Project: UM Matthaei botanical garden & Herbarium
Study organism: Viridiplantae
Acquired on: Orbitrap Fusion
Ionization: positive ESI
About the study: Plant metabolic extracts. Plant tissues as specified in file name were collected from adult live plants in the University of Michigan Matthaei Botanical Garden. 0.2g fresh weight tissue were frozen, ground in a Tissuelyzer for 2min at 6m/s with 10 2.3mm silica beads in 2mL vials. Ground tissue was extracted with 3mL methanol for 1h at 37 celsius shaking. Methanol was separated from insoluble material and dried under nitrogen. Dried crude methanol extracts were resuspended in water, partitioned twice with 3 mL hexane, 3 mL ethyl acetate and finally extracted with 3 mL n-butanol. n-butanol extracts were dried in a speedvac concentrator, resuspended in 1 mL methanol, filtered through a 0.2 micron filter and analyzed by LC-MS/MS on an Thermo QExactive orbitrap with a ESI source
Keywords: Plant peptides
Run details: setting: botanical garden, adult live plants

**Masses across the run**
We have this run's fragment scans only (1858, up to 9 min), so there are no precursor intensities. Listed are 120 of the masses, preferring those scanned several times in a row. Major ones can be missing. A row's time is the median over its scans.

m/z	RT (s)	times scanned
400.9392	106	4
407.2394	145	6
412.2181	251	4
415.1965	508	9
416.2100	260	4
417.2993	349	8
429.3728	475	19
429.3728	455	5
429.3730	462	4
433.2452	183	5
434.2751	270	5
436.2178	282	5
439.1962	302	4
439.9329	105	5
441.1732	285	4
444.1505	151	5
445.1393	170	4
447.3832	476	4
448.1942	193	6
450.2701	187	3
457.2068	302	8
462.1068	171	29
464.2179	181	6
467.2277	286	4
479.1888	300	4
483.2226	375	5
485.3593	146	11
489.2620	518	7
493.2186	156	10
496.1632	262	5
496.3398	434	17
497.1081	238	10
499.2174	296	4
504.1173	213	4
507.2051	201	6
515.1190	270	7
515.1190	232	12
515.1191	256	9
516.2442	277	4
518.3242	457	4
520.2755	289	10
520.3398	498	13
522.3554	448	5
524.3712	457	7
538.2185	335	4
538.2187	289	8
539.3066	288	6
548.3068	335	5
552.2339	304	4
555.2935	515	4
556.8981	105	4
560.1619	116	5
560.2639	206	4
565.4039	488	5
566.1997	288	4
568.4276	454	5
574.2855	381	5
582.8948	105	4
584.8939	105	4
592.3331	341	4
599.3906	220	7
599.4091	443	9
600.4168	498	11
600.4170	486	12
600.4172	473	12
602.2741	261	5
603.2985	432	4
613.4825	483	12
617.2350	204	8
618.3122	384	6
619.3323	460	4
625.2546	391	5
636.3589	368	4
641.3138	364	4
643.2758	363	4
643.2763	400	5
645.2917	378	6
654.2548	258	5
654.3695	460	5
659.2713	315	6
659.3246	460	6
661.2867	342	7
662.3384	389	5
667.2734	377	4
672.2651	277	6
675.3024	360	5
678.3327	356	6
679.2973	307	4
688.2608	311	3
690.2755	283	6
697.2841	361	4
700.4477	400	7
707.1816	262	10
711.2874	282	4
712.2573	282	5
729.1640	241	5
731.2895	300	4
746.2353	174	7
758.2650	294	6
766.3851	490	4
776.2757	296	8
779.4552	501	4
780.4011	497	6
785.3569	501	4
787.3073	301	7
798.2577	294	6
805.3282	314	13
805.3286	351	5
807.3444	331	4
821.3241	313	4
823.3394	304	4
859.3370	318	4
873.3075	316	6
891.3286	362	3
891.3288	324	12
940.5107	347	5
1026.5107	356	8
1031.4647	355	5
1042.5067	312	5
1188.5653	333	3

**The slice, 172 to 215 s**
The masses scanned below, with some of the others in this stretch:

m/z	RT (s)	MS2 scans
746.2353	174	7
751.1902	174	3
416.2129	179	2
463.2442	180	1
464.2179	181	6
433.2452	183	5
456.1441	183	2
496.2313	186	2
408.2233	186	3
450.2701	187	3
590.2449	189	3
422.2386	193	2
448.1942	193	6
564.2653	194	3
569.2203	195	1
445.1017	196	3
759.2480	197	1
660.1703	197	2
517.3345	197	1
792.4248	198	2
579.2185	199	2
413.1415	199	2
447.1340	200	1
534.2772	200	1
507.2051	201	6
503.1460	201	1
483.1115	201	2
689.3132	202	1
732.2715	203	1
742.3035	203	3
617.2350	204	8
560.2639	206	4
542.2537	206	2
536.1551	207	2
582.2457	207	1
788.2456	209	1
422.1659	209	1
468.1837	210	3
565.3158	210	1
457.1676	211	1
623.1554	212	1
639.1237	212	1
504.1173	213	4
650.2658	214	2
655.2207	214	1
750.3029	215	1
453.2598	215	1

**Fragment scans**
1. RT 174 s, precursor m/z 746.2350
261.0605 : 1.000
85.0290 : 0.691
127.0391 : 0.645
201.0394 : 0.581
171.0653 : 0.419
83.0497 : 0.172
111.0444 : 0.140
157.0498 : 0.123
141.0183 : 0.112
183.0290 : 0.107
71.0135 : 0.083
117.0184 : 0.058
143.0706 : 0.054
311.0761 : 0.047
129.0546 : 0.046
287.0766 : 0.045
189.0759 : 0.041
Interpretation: Likely formula C28H40O22 ([M+NH4]+, ion C28H44NO22+).
Fragment ions:
- 71.0135 = C3H3O2+
- 83.0497 = C5H7O+
- 85.0290 = C4H5O2+
- 111.0444 = C6H7O2+
- 117.0184 = C4H5O4+
- 127.0391 = C6H7O3+
- 129.0546 = C6H9O3+
- 141.0183 = C6H5O4+
- 143.0706 = C7H11O3+
- 157.0498 = C7H9O4+
- 171.0653 = C8H11O4+
- 183.0290 = C8H7O5+
- 189.0759 = C8H13O5+
- 201.0394 = C8H9O6+
- 261.0605 = C10H13O8+
- 287.0766 = C12H15O8+
- 311.0761 = C14H15O8+

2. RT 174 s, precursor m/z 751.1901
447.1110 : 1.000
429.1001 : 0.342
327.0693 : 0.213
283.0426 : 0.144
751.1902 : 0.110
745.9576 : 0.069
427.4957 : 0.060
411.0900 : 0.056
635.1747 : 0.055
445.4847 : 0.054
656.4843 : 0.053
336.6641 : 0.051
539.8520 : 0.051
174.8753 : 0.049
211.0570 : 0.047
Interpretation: Elutes with scan 1, and the two masses fit one molecule, C28H40O22, as [M+NH4]+ there and [M+Na]+ here. The ion is then C28H40NaO22+.
Fragment ions:
- 211.0570 = C8H12NaO5+
- 283.0426 = C10H12NaO8+
- 327.0693 = C12H16NaO9+
- 411.0900 = C16H20NaO11+
- 429.1001 = C16H22NaO12+
- 447.1110 = C16H24NaO13+
- 751.1902 = C28H40NaO22+ precursor

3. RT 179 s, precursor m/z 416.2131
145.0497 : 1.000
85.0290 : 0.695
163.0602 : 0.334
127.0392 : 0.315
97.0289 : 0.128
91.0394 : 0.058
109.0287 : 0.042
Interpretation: Tentatively CCCCOC1OC(CO)C(OC2OC(CO)C(O)C(O)C2O)C(O)C1O or a related isomer (C16H30O11, [M+NH4]+).
Fragment ions:
- 85.0290 = C4H5O2+
- 91.0394 = C3H7O3+
- 97.0289 = C5H5O2+
- 109.0287 = C6H5O2+
- 127.0392 = C6H7O3+
- 145.0497 = C6H9O4+
- 163.0602 = C6H11O5+
Chance of each structure for C16H30O11 [M+NH4]+:
- CCCCOC1OC(CO)C(OC2OC(CO)C(O)C(O)C2O)C(O)C1O, p=0.34
- something else, p=0.66

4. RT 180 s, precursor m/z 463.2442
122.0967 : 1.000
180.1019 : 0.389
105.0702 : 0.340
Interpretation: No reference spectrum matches. Ranked ion formulas (unconfirmed): C24H35N2O7+, score 0.39. Small ions: 122.0967 C8H12N+, 105.0702 C8H9+.

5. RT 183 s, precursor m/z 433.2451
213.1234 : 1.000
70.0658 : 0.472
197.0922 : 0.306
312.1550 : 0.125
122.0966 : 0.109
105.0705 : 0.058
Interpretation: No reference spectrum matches. Formula: undetermined. Small ions: 122.0966 C8H12N+, 105.0705 C8H9+.

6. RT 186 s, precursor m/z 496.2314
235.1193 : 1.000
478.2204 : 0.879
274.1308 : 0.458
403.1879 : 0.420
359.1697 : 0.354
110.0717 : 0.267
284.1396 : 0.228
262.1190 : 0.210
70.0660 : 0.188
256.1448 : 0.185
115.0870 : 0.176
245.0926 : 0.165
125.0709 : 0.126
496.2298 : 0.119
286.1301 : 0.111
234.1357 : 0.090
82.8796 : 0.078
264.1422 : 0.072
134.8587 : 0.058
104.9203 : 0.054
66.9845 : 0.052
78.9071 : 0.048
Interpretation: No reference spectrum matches. Formula: undetermined. Precursor loses H2O to 478.2204. Small ions: 125.0709 C6H9N2O+, 115.0870 C5H11N2O+, 110.0717 C5H8N3+. Possible markers: 110.0717 (histidine immonium).

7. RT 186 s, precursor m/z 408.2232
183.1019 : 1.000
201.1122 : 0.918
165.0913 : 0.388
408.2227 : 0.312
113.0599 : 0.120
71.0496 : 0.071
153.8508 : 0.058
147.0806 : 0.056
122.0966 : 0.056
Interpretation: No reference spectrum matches. Ranked ion formulas (unconfirmed): C18H34NO9+, score 0.88. Under C18H34NO9+: fragments: 201.1122 C10H17O4+, 183.1019 C10H15O3+, 165.0913 C10H13O2+, 147.0806 C10H11O+, 113.0599 C6H9O2+, 71.0496 C4H7O+.

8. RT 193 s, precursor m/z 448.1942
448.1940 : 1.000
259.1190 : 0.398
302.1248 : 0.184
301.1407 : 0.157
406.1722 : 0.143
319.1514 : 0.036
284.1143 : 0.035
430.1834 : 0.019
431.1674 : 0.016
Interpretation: Tentatively NC1=NC2NCC(CNc3ccc(C(=O)NC(CCC(=O)O)C(=O)O)cc3)NC2C(=O)N1 (C19H25N7O6, [M+H]+). Class: Carboxylic acids and derivatives.
Fragment ions:
- 259.1190 = C13H15N4O2+
- 284.1143 = C14H14N5O2+
- 302.1248 = C14H16N5O3+
- 319.1514 = C14H19N6O3+
- 406.1722 = C18H24N5O6+ (CH2N2 lost)
- 430.1834 = C19H24N7O5+ (H2O lost)
- 431.1674 = C19H23N6O6+ (NH3 lost)
- 448.1940 = C19H26N7O6+ precursor
Chance of each structure for C19H25N7O6 [M+H]+:
- NC1=NC2NCC(CNc3ccc(C(=O)NC(CCC(=O)O)C(=O)O)cc3)NC2C(=O)N1, p=0.59
- something else, p=0.41

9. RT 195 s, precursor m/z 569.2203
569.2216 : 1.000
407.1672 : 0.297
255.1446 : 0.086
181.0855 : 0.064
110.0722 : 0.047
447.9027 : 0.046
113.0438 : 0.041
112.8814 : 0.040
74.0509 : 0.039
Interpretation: Likely formula C25H38O13 ([M+Na]+, ion C25H38NaO13+). This ion alone may not settle the call.
Fragment ions:
- 181.0855 = C10H13O3+
- 255.1446 = C10H23O7+
- 407.1672 = C19H28NaO8+
- 569.2216 = C25H38NaO13+ precursor

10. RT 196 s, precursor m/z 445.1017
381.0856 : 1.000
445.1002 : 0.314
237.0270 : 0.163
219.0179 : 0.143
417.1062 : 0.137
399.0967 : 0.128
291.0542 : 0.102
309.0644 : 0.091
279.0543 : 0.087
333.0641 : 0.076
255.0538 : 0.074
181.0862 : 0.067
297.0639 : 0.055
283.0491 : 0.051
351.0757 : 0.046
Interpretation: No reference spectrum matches. Ranked ion formulas (unconfirmed): C16H21N4O9S+, score 0.08. Precursor loses CO to 417.1062, CH2O2 to 399.0967, CH2O2 + H2O to 381.0856.

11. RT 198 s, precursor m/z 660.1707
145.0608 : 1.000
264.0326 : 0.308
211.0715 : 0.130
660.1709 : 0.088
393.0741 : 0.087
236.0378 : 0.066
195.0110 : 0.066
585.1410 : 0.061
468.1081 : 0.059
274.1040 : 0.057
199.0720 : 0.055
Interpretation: Best ion formula, uncertain: C26H34N3O15S+.
Fragment ions:
- 145.0608 = C5H9N2O3+
- 195.0110 = C9H7O3S+
- 199.0720 = C8H11N2O4+
- 211.0715 = C9H11N2O4+
- 236.0378 = C11H10NO3S+
- 264.0326 = C12H10NO4S+
- 274.1040 = C10H16N3O6+
- 468.1081 = C19H22N3O9S+
- 585.1410 = C24H29N2O13S+ (C2H5NO2 lost)
- 660.1709 = C26H34N3O15S+ precursor
Chance of each structure for C26H33N3O15S [M+H]+:
- NC(CCC(=O)NC(CSc1c(C=CC(=O)OC2CC(O)(C(=O)O)CC(O)C2O)ccc(O)c1O)C(=O)NCC(=O)O)C(=O)O (in silico), p=0.06
- NC(CCC(=O)NC(CSc1cc(C=CC(=O)OC2CC(O)(C(=O)O)CC(O)C2O)cc(O)c1O)C(=O)NCC(=O)O)C(=O)O (in silico), p=0.04
- something else, p=0.90

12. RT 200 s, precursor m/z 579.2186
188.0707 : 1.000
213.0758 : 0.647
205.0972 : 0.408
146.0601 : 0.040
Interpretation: Best ion formula, uncertain: C27H35N2O12+.
Fragment ions:
- 146.0601 = C9H8NO+
- 188.0707 = C11H10NO2+
- 205.0972 = C11H13N2O2+
- 213.0758 = C10H13O5+

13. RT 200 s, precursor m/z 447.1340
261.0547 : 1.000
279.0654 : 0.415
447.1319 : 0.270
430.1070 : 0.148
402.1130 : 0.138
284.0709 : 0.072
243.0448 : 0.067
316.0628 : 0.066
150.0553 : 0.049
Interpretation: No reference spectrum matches. Ranked ion formulas (unconfirmed): C28H19N2O4+, score 0.90. Under C28H19N2O4+: peaks explained: 430.1070 C28H16NO4+, 402.1130 C27H16NO3+, 284.0709 C19H10NO2+, 279.0654 C17H11O4+, 261.0547 C17H9O3+, 150.0553 C8H8NO2+. Precursor loses NH3 to 430.1070, CH3NO to 402.1130.

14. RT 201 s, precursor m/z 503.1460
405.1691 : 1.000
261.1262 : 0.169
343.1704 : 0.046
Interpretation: Likely formula C17H31N2O11PS ([M+H]+, ion C17H32N2O11PS+).
Fragment ions:
- 405.1691 = C17H29N2O7S+ (H3PO4 lost)

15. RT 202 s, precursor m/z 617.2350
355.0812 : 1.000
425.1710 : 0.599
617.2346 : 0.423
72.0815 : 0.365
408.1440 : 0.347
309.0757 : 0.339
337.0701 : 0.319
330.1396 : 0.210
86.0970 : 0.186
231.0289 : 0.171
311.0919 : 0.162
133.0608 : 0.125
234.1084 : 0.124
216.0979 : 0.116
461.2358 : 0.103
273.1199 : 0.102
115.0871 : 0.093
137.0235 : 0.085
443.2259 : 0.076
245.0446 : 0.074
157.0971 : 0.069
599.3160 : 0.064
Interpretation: Best ion formula, uncertain: C30H37N2O12+.
Fragment ions:
- 72.0815 = C4H10N+
- 86.0970 = C5H12N+
- 115.0871 = C5H11N2O+
- 133.0608 = C4H9N2O3+
- 137.0235 = C7H5O3+
- 157.0971 = C7H13N2O2+
- 231.0289 = C12H7O5+
- 245.0446 = C13H9O5+
- 309.0757 = C18H13O5+
- 311.0919 = C18H15O5+
- 330.1396 = C11H24NO10+
- 337.0701 = C19H13O6+
- 355.0812 = C19H15O7+
- 408.1440 = C23H22NO6+
- 425.1710 = C23H25N2O6+
- 617.2346 = C30H37N2O12+ precursor
Chance of each structure for C30H36N2O12 [M+H]+:
- COc1cc(C2Oc3c(O)cc(C=CC(=O)OC4CC(O)(C(=O)O)CC(O)C4O)cc3C2C(=O)NCCCCN)ccc1O (in silico), p=0.19
- something else, p=0.81

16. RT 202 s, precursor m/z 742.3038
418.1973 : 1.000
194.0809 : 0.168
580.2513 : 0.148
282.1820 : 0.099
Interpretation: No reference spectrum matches. Formula: undetermined. Precursor loses C6H10O5 to 580.2513, C12H20O10 to 418.1973.

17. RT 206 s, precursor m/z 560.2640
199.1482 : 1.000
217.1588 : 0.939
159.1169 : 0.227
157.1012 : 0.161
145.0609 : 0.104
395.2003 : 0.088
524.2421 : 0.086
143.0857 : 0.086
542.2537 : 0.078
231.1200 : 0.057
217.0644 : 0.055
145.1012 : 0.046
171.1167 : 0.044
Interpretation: Best ion formula, uncertain: C25H42N3O9S+.
Fragment ions:
- 143.0857 = C11H11+
- 145.0609 = C5H9N2O3+
- 145.1012 = C11H13+
- 157.1012 = C12H13+
- 159.1169 = C12H15+
- 171.1167 = C13H15+
- 199.1482 = C15H19+
- 217.1588 = C15H21O+
- 231.1200 = C15H19S+
- 395.2003 = C20H31N2O4S+
- 524.2421 = C25H38N3O7S+ (2 H2O lost)
- 542.2537 = C25H40N3O8S+ (H2O lost)

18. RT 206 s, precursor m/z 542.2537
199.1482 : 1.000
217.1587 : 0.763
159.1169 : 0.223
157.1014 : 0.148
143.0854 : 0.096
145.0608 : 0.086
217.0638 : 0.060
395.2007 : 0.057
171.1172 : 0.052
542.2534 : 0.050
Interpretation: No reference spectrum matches. Ranked ion formulas (unconfirmed): C25H40N3O8S+, score 0.09. Small ions: 171.1172 C13H15+, 159.1169 C12H15+, 157.1014 C12H13+, 145.0608 C5H9N2O3+, 143.0854 C11H11+.

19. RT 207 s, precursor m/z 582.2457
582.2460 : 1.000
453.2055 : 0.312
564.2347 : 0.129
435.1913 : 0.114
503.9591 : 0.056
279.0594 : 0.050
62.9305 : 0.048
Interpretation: Best ion formula, uncertain: C25H41N3NaO9S+.
Fragment ions:
- 453.2055 = C22H33N2O6S+
- 564.2347 = C25H39N3NaO8S+ (H2O lost)
- 582.2460 = C25H41N3NaO9S+ precursor

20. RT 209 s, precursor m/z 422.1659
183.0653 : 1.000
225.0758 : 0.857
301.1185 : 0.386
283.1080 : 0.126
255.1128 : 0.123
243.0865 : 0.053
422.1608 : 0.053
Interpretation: Likely formula C17H24O11 ([M+NH4]+, ion C17H28NO11+).
Fragment ions:
- 183.0653 = C9H11O4+
- 225.0758 = C11H13O5+
- 243.0865 = C11H15O6+

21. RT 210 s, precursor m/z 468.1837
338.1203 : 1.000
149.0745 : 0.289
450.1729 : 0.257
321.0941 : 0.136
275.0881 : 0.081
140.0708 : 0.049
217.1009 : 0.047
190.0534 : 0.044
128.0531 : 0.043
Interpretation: Likely formula C18H33N3O7S2 ([M+H]+, ion C18H34N3O7S2+).
Fragment ions:
- 128.0531 = C6H10NS+
- 140.0708 = C7H10NO2+
- 149.0745 = C5H13N2OS+
- 190.0534 = C7H12NO3S+
- 321.0941 = C12H21N2O4S2+
- 338.1203 = C12H24N3O4S2+
- 450.1729 = C18H32N3O6S2+ (H2O lost)

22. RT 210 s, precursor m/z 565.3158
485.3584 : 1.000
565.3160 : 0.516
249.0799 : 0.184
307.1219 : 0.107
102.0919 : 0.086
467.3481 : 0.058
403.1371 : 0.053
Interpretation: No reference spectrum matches. Formula: undetermined. Precursor loses SO3 to 485.3584. Small ions: 102.0919 C5H12NO+.

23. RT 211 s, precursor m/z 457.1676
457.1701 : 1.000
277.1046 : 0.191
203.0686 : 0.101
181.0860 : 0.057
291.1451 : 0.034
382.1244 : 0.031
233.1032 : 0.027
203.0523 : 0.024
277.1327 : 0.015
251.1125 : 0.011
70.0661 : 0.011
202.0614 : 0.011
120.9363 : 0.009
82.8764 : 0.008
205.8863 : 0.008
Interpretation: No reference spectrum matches. Formula: undetermined. Precursor loses C6H12O6 to 277.1046.

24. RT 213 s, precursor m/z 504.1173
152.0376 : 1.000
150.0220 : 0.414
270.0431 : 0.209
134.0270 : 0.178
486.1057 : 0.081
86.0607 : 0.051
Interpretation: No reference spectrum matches. Ranked ion formulas (unconfirmed): C20H26NO12S+, score 0.36. Small ions: 86.0607 C4H8NO+.

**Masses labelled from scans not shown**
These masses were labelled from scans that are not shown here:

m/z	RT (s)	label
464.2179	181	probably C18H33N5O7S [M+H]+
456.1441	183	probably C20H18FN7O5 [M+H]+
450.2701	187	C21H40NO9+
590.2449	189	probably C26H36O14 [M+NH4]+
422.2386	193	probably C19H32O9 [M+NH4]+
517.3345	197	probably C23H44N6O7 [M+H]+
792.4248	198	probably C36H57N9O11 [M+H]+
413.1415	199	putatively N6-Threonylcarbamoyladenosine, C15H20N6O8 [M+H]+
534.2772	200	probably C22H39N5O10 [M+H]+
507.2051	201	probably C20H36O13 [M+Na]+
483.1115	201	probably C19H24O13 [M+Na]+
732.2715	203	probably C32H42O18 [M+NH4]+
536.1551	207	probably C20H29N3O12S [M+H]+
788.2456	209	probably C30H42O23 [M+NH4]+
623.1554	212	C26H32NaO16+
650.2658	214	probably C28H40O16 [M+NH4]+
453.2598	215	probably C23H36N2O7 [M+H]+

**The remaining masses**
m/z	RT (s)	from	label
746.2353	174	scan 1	probably C28H40O22 [M+NH4]+
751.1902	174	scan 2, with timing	probably [M+Na]+ of the molecule that gives 746.2353 (C28H40O22)
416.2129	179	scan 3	tentatively CCCCOC1OC(CO)C(OC2OC(CO)C(O)C(O)C2O)C(O)C1O or an isomer, C16H30O11 [M+NH4]+
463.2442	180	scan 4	no label
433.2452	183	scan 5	no label
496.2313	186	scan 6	no label
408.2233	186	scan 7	no label
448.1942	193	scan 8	tentatively NC1=NC2NCC(CNc3ccc(C(=O)NC(CCC(=O)O)C(=O)O)cc3)NC2C(=O)N1, C19H25N7O6 [M+H]+
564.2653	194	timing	probably [M+NH4]+ of the molecule that gives 569.2203 (C25H38O13)
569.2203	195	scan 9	probably C25H38O13 [M+Na]+
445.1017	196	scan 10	no label
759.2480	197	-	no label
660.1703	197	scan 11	tentatively C26H34N3O15S+
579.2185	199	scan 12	tentatively C27H35N2O12+
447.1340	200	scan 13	no label
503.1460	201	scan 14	probably C17H31N2O11PS [M+H]+
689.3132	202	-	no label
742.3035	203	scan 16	no label
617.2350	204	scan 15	tentatively C30H37N2O12+
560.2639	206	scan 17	tentatively C25H42N3O9S+
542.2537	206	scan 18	no label
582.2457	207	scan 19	tentatively C25H41N3NaO9S+
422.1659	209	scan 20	probably C17H24O11 [M+NH4]+
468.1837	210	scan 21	probably C18H33N3O7S2 [M+H]+
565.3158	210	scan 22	no label
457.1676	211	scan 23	no label
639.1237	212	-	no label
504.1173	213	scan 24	no label
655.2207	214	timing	probably [M+Na]+ of the molecule that gives 650.2658 (C28H40O16)
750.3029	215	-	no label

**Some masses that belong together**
- At 174 s, 2 masses probably come from one molecule, C28H40O22: 746.2353 [M+NH4]+ and 751.1902 [M+Na]+.
- At 195 s, 2 masses probably come from one molecule, C25H38O13: 569.2203 [M+Na]+ and 564.2653 [M+NH4]+.
- At 214 s, 2 masses probably come from one molecule, C28H40O16: 650.2658 [M+NH4]+ and 655.2207 [M+Na]+.